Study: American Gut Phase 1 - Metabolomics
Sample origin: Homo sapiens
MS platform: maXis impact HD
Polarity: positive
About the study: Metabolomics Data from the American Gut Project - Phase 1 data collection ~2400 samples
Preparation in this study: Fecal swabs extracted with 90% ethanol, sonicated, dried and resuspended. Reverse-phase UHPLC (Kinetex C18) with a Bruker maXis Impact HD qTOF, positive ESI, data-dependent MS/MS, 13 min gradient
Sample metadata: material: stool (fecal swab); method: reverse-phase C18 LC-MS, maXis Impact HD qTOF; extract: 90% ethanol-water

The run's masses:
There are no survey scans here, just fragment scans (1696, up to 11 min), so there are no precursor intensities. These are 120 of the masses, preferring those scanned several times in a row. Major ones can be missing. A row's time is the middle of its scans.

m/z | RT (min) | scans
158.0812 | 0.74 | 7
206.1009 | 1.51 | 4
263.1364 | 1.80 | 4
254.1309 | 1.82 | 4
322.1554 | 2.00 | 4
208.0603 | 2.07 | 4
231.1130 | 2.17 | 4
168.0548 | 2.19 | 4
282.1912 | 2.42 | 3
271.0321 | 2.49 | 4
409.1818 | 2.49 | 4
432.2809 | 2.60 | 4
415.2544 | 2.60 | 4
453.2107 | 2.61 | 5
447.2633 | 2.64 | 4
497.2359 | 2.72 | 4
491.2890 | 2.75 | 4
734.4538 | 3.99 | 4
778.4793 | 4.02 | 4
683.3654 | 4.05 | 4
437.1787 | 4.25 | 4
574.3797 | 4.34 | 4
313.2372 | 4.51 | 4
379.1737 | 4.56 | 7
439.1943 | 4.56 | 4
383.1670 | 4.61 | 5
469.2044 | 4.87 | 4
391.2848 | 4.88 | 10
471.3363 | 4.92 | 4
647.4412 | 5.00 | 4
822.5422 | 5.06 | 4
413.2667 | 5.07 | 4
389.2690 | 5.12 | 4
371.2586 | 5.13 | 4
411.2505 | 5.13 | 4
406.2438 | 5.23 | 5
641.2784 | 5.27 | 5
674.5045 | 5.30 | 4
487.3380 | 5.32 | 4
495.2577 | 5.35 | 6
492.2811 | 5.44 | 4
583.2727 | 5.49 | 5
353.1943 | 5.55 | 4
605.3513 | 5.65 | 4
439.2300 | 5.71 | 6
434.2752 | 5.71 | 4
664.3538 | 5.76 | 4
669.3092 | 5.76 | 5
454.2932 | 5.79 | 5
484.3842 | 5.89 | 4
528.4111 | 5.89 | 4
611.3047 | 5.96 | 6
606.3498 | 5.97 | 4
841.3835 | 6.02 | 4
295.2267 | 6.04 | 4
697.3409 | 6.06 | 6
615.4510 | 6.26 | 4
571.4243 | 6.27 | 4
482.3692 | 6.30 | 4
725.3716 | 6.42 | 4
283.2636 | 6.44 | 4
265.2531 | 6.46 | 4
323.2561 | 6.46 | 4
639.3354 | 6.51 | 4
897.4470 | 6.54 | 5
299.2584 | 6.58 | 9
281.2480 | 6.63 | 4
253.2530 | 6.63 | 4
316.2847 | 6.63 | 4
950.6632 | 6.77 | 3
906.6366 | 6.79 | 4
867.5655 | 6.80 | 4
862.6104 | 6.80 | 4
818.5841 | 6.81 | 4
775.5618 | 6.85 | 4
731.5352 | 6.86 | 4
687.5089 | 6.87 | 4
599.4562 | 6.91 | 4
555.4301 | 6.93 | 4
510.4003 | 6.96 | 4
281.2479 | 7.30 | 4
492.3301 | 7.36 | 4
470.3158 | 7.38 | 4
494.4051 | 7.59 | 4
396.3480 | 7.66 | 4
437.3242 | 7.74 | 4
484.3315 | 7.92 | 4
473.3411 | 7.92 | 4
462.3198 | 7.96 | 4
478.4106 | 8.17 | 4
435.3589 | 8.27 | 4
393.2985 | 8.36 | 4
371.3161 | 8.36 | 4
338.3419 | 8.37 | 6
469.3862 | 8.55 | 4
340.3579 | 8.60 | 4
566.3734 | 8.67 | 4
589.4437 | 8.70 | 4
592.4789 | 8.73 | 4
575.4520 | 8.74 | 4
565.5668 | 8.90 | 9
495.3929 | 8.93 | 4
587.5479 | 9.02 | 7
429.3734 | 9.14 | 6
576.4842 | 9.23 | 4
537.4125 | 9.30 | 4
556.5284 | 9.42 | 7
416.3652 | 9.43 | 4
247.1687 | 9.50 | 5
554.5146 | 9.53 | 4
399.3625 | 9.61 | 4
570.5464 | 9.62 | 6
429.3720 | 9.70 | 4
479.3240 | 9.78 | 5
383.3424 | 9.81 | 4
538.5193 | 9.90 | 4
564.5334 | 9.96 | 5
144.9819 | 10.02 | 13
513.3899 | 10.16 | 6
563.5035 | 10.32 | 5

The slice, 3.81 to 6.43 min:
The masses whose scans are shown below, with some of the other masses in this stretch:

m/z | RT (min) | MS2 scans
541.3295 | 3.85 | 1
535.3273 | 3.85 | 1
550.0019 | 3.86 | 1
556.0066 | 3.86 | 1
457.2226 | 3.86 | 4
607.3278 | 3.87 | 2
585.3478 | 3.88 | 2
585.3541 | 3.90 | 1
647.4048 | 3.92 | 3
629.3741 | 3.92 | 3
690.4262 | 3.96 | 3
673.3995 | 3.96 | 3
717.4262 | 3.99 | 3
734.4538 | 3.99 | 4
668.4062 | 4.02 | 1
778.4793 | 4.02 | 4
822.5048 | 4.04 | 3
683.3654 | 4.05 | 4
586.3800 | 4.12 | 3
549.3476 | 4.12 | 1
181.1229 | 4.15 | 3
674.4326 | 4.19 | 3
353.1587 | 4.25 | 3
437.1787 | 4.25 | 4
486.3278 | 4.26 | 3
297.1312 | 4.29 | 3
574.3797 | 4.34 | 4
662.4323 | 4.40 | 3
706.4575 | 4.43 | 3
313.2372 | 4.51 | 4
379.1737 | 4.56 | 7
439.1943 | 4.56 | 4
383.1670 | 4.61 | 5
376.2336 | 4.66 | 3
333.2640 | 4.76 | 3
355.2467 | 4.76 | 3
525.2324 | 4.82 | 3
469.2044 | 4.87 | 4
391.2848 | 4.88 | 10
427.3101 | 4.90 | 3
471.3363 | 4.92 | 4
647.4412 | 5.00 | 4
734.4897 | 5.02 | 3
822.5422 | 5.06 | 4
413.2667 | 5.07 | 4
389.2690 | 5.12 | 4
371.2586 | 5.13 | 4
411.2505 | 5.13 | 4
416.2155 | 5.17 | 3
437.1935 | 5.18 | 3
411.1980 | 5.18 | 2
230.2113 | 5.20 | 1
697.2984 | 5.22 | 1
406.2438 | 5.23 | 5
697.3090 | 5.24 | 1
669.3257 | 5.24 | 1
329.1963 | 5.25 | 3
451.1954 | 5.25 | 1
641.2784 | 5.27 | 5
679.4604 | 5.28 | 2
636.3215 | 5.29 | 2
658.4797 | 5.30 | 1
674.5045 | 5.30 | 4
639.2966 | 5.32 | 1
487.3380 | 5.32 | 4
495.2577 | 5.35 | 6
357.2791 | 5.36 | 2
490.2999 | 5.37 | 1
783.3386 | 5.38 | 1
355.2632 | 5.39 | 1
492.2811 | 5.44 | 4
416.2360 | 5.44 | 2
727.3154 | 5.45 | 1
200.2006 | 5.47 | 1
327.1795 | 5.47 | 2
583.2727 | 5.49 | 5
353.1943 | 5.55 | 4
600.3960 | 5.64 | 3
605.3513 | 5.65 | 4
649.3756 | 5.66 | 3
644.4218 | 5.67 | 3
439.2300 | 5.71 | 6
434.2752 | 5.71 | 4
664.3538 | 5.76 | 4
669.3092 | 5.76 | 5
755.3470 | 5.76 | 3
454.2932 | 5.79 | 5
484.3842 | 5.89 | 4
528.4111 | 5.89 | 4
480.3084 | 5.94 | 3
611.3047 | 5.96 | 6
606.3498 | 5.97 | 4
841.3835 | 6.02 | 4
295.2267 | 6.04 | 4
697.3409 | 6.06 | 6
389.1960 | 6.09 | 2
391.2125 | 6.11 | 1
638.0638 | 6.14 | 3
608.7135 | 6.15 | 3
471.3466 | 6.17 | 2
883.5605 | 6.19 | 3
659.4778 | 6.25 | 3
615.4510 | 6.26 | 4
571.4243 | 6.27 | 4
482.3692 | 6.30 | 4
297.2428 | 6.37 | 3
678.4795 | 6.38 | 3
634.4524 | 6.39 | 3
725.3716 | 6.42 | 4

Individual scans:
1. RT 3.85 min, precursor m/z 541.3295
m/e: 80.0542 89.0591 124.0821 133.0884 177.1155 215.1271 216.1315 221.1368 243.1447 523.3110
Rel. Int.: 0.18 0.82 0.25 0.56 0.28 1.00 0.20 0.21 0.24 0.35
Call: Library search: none. Formula: undetermined. Fragments with one fitting formula: 89.0591 C4H9O2+.

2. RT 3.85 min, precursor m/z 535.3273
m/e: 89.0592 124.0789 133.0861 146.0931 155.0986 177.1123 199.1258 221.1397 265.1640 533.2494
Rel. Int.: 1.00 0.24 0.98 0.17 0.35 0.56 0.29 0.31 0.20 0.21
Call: Tentative composition C30H47O8+. A better scan would help confirm this.

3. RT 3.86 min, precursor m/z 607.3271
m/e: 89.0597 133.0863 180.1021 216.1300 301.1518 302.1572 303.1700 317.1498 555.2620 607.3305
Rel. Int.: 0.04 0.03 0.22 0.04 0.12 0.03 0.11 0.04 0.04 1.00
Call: Tentative composition C27H52NaO13+. Another ion of the same compound would help confirm this.

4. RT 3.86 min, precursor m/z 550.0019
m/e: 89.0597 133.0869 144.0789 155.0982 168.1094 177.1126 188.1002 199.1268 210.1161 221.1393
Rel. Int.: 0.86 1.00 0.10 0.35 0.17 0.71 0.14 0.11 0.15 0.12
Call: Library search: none. Formula: undetermined. Fragments with one fitting formula: 89.0597 C4H9O2+.

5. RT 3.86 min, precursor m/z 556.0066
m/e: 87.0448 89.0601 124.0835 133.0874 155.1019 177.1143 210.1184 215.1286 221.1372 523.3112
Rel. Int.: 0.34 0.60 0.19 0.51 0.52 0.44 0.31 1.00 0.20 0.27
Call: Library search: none. Formula: undetermined. Fragments with one fitting formula: 89.0601 C4H9O2+, 87.0448 C4H7O2+.

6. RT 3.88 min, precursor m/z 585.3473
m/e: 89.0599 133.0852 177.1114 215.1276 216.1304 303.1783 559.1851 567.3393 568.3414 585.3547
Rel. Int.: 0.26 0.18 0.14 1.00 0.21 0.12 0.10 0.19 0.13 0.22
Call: Tentative composition C27H53O13+. A better scan would help confirm this.
Ranked candidates for C27H52O13 [M+H]+:
C#CCOCCOCCOCCOCCOCCOCCOCCOCCOCCOCCOCCOCCO 24%
not listed 76%

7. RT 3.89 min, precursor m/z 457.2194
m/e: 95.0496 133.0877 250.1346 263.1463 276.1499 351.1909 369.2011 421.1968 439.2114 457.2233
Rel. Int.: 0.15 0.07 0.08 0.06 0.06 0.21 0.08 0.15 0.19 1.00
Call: Tentative composition C26H33O7+. A better scan would help confirm this.

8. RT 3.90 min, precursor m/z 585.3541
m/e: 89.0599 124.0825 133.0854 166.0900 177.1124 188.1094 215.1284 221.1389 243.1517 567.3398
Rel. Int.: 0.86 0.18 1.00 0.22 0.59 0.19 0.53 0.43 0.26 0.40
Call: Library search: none. Formula: undetermined. Fragments with one fitting formula: 89.0599 C4H9O2+.

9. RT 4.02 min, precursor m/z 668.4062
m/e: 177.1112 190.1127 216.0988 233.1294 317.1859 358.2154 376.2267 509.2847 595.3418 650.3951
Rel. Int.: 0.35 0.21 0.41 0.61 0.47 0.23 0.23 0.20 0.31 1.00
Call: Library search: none. Formula: undetermined. Losses from the precursor: H2O to 650.3951.

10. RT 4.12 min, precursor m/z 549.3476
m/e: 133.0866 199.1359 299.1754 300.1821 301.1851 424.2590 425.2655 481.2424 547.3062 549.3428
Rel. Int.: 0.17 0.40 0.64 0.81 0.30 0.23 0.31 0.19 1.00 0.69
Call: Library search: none. Formula: undetermined.

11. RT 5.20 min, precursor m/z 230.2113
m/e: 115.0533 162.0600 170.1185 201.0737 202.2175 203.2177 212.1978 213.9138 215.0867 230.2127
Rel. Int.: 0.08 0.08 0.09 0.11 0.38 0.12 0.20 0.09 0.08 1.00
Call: The ion is C13H28NO2+. A better scan would help confirm this.

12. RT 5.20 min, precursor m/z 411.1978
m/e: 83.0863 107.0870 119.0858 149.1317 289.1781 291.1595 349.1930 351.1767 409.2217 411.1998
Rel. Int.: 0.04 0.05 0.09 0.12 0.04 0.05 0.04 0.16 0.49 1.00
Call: Fragment formulas: 351.1767 C17H28NaO6+, 149.1317 C11H17+. Likely formula C19H32O8 ([M+Na]+, ion C19H32NaO8+).

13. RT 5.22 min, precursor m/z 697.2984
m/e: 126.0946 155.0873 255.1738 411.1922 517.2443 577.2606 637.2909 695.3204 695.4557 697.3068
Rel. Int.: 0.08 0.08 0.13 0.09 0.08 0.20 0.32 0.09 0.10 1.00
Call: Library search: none. Formula: undetermined.

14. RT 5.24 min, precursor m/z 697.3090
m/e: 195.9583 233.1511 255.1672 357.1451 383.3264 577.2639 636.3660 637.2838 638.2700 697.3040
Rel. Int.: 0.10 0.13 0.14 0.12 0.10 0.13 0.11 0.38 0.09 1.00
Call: Tentative composition C32H50NaO15+. A better scan would help confirm this.

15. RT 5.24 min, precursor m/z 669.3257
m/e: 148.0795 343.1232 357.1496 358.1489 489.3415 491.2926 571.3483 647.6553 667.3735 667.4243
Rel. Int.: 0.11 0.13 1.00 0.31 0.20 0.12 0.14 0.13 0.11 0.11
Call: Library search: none. Formula: undetermined. Losses from the precursor: H3PO4 to 571.3483.

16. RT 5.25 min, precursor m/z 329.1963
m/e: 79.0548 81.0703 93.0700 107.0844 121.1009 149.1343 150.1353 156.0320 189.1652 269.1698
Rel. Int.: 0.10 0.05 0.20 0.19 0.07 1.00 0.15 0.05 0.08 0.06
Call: The ion is C17H29O6+. A better scan would help confirm this. Some main peaks are unassigned, so the spectrum may be mixed.

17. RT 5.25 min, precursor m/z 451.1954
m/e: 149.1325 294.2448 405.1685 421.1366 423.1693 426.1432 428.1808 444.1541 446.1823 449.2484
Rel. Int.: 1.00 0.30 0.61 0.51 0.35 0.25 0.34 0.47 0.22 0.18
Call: Tentative composition C24H32FO5S+. Some main peaks are unassigned, so the spectrum may be mixed.

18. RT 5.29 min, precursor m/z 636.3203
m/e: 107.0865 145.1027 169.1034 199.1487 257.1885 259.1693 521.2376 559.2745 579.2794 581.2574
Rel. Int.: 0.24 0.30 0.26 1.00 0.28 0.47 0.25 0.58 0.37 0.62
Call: Tentative composition C29H50NO14+. Another ion of the same compound would help confirm this.

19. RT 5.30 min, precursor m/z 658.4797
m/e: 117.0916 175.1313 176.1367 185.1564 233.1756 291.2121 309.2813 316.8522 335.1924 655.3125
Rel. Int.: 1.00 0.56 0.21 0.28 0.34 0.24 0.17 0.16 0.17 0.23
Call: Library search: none. Formula: undetermined. Fragments with one fitting formula: 117.0916 C6H13O2+.

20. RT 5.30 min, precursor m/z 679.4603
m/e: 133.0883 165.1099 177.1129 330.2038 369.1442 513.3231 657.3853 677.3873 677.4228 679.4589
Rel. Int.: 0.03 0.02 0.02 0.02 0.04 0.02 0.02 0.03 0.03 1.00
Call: Tentative composition C33H68NaO12+. Another ion of the same compound would help confirm this.

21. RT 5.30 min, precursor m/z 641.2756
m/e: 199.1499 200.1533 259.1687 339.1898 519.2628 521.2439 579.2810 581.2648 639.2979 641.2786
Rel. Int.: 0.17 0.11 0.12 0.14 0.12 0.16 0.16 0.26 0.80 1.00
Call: Tentative composition C29H46NaO14+. A better scan would help confirm this.

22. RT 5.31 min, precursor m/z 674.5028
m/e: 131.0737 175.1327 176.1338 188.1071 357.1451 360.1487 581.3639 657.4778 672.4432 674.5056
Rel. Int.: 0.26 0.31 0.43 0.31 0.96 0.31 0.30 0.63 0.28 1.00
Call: Tentative composition C33H72NO12+. A better scan would help confirm this.

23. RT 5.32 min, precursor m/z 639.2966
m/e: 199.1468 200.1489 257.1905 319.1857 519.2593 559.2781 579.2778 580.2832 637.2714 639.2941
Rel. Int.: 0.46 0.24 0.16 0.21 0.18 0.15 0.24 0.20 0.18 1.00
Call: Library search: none. Formula: undetermined. Losses from the precursor: C2H4O2 to 579.2778.

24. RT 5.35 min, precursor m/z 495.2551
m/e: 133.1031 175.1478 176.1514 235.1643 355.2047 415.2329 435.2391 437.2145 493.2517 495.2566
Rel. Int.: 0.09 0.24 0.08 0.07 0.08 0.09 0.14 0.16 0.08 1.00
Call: Tentative composition C24H40NaO9+. A better scan would help confirm this.

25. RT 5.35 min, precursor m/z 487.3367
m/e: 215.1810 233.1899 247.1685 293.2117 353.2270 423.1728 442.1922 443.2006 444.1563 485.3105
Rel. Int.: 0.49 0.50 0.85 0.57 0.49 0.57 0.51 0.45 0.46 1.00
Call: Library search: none. Formula: undetermined.

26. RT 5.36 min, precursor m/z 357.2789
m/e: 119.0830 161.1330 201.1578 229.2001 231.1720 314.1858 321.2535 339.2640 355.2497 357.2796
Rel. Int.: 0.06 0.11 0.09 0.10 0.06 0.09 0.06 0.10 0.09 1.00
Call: The ion is C24H37O2+.

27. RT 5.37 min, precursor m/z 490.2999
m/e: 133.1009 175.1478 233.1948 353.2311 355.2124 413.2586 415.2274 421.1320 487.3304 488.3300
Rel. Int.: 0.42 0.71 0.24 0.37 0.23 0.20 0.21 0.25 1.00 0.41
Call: Tentative composition C24H44NO9+. A better scan would help confirm this.

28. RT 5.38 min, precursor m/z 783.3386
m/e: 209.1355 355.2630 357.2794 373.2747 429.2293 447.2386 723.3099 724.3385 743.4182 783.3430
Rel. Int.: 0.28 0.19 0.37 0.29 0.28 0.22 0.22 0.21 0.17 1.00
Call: Tentative composition C36H56NaO17+. A better scan would help confirm this.

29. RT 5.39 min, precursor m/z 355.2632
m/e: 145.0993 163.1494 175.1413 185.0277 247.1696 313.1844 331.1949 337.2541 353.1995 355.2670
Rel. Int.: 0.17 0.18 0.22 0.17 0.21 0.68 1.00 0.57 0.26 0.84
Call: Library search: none. Formula: undetermined. Losses from the precursor: H2O to 337.2541.

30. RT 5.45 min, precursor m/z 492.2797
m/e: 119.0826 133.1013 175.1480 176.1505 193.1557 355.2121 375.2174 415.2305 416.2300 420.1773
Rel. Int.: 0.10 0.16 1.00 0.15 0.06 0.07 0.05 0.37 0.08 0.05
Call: Peaks explained: 416.2300 C20H34NO8+, 415.2305 C21H35O8+, 175.1480 C13H19+. Likely formula C23H38O10 ([M+NH4]+, ion C23H42NO10+). Class: Carboxylic acids and derivatives.
Ranked candidates for C23H38O10 [M+NH4]+:
(4,6,7,9-tetraacetyloxy-5-propyldecan-2-yl) acetate, CCCC(C(CC(C)OC(C)=O)OC(C)=O)C(OC(C)=O)C(CC(C)OC(C)=O)OC(C)=O 9%
CCCC(CC(CC(CC(CC(C)OC(C)=O)OC(C)=O)OC(C)=O)OC(C)=O)OC(C)=O (in silico) 5%
not listed 86%

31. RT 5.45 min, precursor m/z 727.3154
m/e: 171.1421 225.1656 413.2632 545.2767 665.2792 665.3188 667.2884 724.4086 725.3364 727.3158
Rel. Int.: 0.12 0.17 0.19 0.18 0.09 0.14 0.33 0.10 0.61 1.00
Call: Tentative composition C33H52NaO16+. A better scan would help confirm this.

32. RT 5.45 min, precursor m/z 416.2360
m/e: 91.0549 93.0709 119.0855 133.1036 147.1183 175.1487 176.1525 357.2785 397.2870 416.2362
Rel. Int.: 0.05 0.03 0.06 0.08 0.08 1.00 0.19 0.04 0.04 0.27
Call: Likely formula C23H33N3O2S ([M+H]+, ion C23H34N3O2S+).
Ranked candidates for C23H33N3O2S [M+H]+:
Cc1cc(C(C)(C)C)cc(C)c1CN1CCN(c2ccc(S(N)(=O)=O)cc2)CC1 53%
not listed 47%

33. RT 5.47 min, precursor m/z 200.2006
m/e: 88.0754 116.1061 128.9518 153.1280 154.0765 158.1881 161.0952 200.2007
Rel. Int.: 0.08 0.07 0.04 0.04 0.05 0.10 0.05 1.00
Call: Likely formula C12H25NO ([M+H]+, ion C12H26NO+).

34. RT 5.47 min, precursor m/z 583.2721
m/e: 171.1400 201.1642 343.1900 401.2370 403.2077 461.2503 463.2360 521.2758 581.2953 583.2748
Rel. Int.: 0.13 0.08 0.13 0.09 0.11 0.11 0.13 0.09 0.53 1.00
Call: Tentative composition C27H44NaO12+. A better scan would help confirm this.

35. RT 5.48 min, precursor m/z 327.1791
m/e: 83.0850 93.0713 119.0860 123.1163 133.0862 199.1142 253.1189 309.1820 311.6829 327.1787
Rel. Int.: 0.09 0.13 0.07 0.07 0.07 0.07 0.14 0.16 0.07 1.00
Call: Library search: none. Formula: undetermined. Fragments with one fitting formula: 123.1163 C9H15+, 119.0860 C9H11+, 83.0850 C6H11+.

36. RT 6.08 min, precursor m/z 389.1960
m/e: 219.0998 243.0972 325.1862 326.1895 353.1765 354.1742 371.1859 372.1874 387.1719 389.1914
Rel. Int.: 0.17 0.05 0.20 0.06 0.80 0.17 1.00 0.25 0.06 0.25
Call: Tentative composition C22H29O6+. Another ion of the same compound would help confirm this.

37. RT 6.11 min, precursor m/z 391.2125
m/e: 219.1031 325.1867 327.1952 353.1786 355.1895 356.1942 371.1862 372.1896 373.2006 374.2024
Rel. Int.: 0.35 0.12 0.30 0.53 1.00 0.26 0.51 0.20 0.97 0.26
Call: Likely formula C22H30O6 ([M+H]+, ion C22H31O6+).

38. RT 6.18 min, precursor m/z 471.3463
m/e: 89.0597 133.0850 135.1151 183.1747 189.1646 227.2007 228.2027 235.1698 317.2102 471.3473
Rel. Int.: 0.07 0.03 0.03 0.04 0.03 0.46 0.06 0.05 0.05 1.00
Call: Fragment formulas: 317.2102 C20H29O3+, 235.1698 C15H23O2+, 227.2007 C14H27O2+, 189.1646 C14H21+, 183.1747 C12H23O+. The ion is C30H47O4+.

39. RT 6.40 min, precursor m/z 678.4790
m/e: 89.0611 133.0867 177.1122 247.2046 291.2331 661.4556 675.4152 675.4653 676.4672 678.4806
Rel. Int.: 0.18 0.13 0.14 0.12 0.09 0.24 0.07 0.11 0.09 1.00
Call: Assigned ions: 661.4556 C35H65O11+, 291.2331 C19H31O2+, 247.2046 C17H27O+, 177.1122 C8H17O4+. The ion is C35H68NO11+. Class: Phenol ethers.

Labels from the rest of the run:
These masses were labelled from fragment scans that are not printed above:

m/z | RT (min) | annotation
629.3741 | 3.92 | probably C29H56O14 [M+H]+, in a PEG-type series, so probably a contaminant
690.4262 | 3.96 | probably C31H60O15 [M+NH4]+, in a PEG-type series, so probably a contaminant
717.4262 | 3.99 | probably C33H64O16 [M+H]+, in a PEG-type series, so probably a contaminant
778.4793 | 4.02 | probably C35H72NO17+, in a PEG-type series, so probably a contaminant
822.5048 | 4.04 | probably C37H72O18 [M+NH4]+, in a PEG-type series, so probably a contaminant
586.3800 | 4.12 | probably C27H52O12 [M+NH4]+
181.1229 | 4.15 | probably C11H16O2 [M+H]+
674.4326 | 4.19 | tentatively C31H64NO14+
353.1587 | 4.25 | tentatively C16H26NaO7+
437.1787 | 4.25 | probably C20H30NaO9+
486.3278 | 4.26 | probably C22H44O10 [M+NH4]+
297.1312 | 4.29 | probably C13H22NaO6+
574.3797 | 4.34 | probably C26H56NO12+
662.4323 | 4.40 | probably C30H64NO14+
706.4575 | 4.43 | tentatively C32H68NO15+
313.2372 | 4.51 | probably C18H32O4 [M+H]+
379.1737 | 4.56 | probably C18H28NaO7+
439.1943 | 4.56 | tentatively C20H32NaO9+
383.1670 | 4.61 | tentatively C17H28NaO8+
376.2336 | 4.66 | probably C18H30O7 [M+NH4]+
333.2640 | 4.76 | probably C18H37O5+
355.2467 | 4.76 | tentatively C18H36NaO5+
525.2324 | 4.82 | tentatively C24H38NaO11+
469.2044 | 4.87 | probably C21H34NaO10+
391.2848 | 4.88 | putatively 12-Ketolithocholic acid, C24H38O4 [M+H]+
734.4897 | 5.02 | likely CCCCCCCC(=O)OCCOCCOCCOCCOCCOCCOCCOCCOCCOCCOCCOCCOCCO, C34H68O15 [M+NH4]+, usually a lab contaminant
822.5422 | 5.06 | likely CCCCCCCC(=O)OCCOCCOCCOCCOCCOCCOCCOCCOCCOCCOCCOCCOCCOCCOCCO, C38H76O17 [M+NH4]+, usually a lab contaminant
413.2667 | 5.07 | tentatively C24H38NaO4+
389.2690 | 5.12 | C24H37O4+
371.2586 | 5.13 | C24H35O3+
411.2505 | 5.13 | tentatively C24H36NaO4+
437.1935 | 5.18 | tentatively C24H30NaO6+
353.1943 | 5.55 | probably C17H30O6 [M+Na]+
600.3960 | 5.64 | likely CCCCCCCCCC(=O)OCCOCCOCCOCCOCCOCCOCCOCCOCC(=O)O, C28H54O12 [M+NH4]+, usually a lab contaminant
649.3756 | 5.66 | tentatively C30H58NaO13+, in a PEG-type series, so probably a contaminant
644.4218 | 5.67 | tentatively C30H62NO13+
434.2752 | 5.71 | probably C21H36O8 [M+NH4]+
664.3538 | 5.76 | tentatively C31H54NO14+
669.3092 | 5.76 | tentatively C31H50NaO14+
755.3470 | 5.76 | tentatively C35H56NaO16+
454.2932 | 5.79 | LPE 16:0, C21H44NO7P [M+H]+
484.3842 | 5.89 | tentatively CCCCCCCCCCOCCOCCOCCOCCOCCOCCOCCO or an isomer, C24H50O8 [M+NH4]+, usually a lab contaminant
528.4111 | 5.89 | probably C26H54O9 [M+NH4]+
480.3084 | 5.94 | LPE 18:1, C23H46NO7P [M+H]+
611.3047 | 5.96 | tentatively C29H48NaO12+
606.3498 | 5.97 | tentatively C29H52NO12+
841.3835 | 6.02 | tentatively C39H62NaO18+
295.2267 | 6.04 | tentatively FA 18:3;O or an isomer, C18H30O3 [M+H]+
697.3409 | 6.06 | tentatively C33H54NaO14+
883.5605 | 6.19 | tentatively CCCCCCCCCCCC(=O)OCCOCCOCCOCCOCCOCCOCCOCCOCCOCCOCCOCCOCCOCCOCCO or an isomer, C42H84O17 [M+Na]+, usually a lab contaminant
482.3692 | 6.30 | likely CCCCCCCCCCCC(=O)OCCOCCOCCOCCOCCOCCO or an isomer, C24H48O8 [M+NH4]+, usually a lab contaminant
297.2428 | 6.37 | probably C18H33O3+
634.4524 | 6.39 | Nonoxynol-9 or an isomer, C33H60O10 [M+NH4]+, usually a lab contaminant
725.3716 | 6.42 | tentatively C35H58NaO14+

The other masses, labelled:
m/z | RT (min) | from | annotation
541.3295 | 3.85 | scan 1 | unknown
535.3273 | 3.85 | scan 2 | tentatively C30H47O8+, in a PEG-type series, so probably a contaminant
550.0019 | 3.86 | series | likely an ethoxylated polymer, in a series 44.026 Da apart in neutral mass
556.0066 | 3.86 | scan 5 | unknown
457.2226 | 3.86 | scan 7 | tentatively C26H33O7+
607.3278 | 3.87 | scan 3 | tentatively C27H52NaO13+
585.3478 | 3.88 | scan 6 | tentatively C27H53O13+, in a PEG-type series, so probably a contaminant
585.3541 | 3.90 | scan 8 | unknown
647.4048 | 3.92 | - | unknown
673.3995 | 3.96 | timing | probably [M+H]+ of the molecule that gives 690.4262 (C31H60O15), in a PEG-type series, so probably a contaminant
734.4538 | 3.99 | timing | probably [M+NH4]+ of the molecule that gives 717.4262 (C33H64O16), in a PEG-type series, so probably a contaminant
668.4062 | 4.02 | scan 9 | unknown
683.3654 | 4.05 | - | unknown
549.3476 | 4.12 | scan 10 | unknown
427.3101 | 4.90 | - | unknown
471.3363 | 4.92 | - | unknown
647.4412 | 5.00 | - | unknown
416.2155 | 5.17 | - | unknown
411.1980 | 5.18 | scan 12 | probably C19H32O8 [M+Na]+
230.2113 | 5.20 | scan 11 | probably C13H28NO2+
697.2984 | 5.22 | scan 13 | unknown
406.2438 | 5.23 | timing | probably [M+NH4]+ of the molecule that gives 411.1980 (C19H32O8)
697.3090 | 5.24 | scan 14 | tentatively C32H50NaO15+
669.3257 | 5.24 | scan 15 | unknown
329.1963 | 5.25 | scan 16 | probably C17H29O6+ (the spectrum may be mixed)
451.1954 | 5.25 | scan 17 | tentatively C24H32FO5S+ (the spectrum may be mixed)
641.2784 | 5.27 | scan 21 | tentatively C29H46NaO14+
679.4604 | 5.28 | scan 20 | tentatively C33H68NaO12+
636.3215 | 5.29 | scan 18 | tentatively C29H50NO14+
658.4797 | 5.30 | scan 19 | unknown
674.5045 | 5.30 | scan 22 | tentatively C33H72NO12+
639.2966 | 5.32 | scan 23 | unknown
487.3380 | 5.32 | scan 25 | unknown
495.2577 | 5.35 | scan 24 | tentatively C24H40NaO9+
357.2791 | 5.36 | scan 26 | probably C24H37O2+
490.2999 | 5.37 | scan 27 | tentatively C24H44NO9+
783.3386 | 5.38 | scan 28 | tentatively C36H56NaO17+
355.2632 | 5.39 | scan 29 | unknown
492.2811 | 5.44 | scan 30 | probably C23H38O10 [M+NH4]+
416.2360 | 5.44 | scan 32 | probably C23H33N3O2S [M+H]+
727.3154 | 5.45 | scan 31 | tentatively C33H52NaO16+
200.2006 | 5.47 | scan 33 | probably C12H25NO [M+H]+
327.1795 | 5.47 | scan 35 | unknown
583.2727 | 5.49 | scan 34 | tentatively C27H44NaO12+
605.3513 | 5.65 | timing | probably [M+Na]+ of the molecule that gives 600.3960 (C28H54O12), usually a lab contaminant
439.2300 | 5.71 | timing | probably [M+Na]+ of the molecule that gives 434.2752 (C21H36O8)
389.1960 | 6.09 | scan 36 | tentatively C22H29O6+
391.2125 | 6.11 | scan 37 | probably C22H30O6 [M+H]+
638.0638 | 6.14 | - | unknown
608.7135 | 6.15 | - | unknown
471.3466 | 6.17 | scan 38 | C30H47O4+
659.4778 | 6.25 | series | likely an ethoxylated polymer, in a series 44.026 Da apart in neutral mass
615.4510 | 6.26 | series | likely an ethoxylated polymer, in a series 44.026 Da apart in neutral mass
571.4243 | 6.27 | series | likely an ethoxylated polymer, in a series 44.026 Da apart in neutral mass
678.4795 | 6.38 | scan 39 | C35H68NO11+, in a PEG-type series, so probably a contaminant

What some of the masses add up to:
- At 3.96 min, 2 masses probably come from one molecule, C31H60O15, in a PEG-type series, so probably a contaminant: 690.4262 [M+NH4]+ and 673.3995 [M+H]+.
- At 3.99 min, 2 masses probably come from one molecule, C33H64O16, in a PEG-type series, so probably a contaminant: 717.4262 [M+H]+ and 734.4538 [M+NH4]+.
- At 5.18 min, 2 masses probably come from one molecule, C19H32O8: 411.1980 [M+Na]+ and 406.2438 [M+NH4]+.
- At 5.64 min, 2 masses probably come from one molecule, likely CCCCCCCCCC(=O)OCCOCCOCCOCCOCCOCCOCCOCCOCC(=O)O (C28H54O12), usually a lab contaminant: 600.3960 [M+NH4]+ and 605.3513 [M+Na]+.
- At 5.71 min, 2 masses probably come from one molecule, C21H36O8: 434.2752 [M+NH4]+ and 439.2300 [M+Na]+.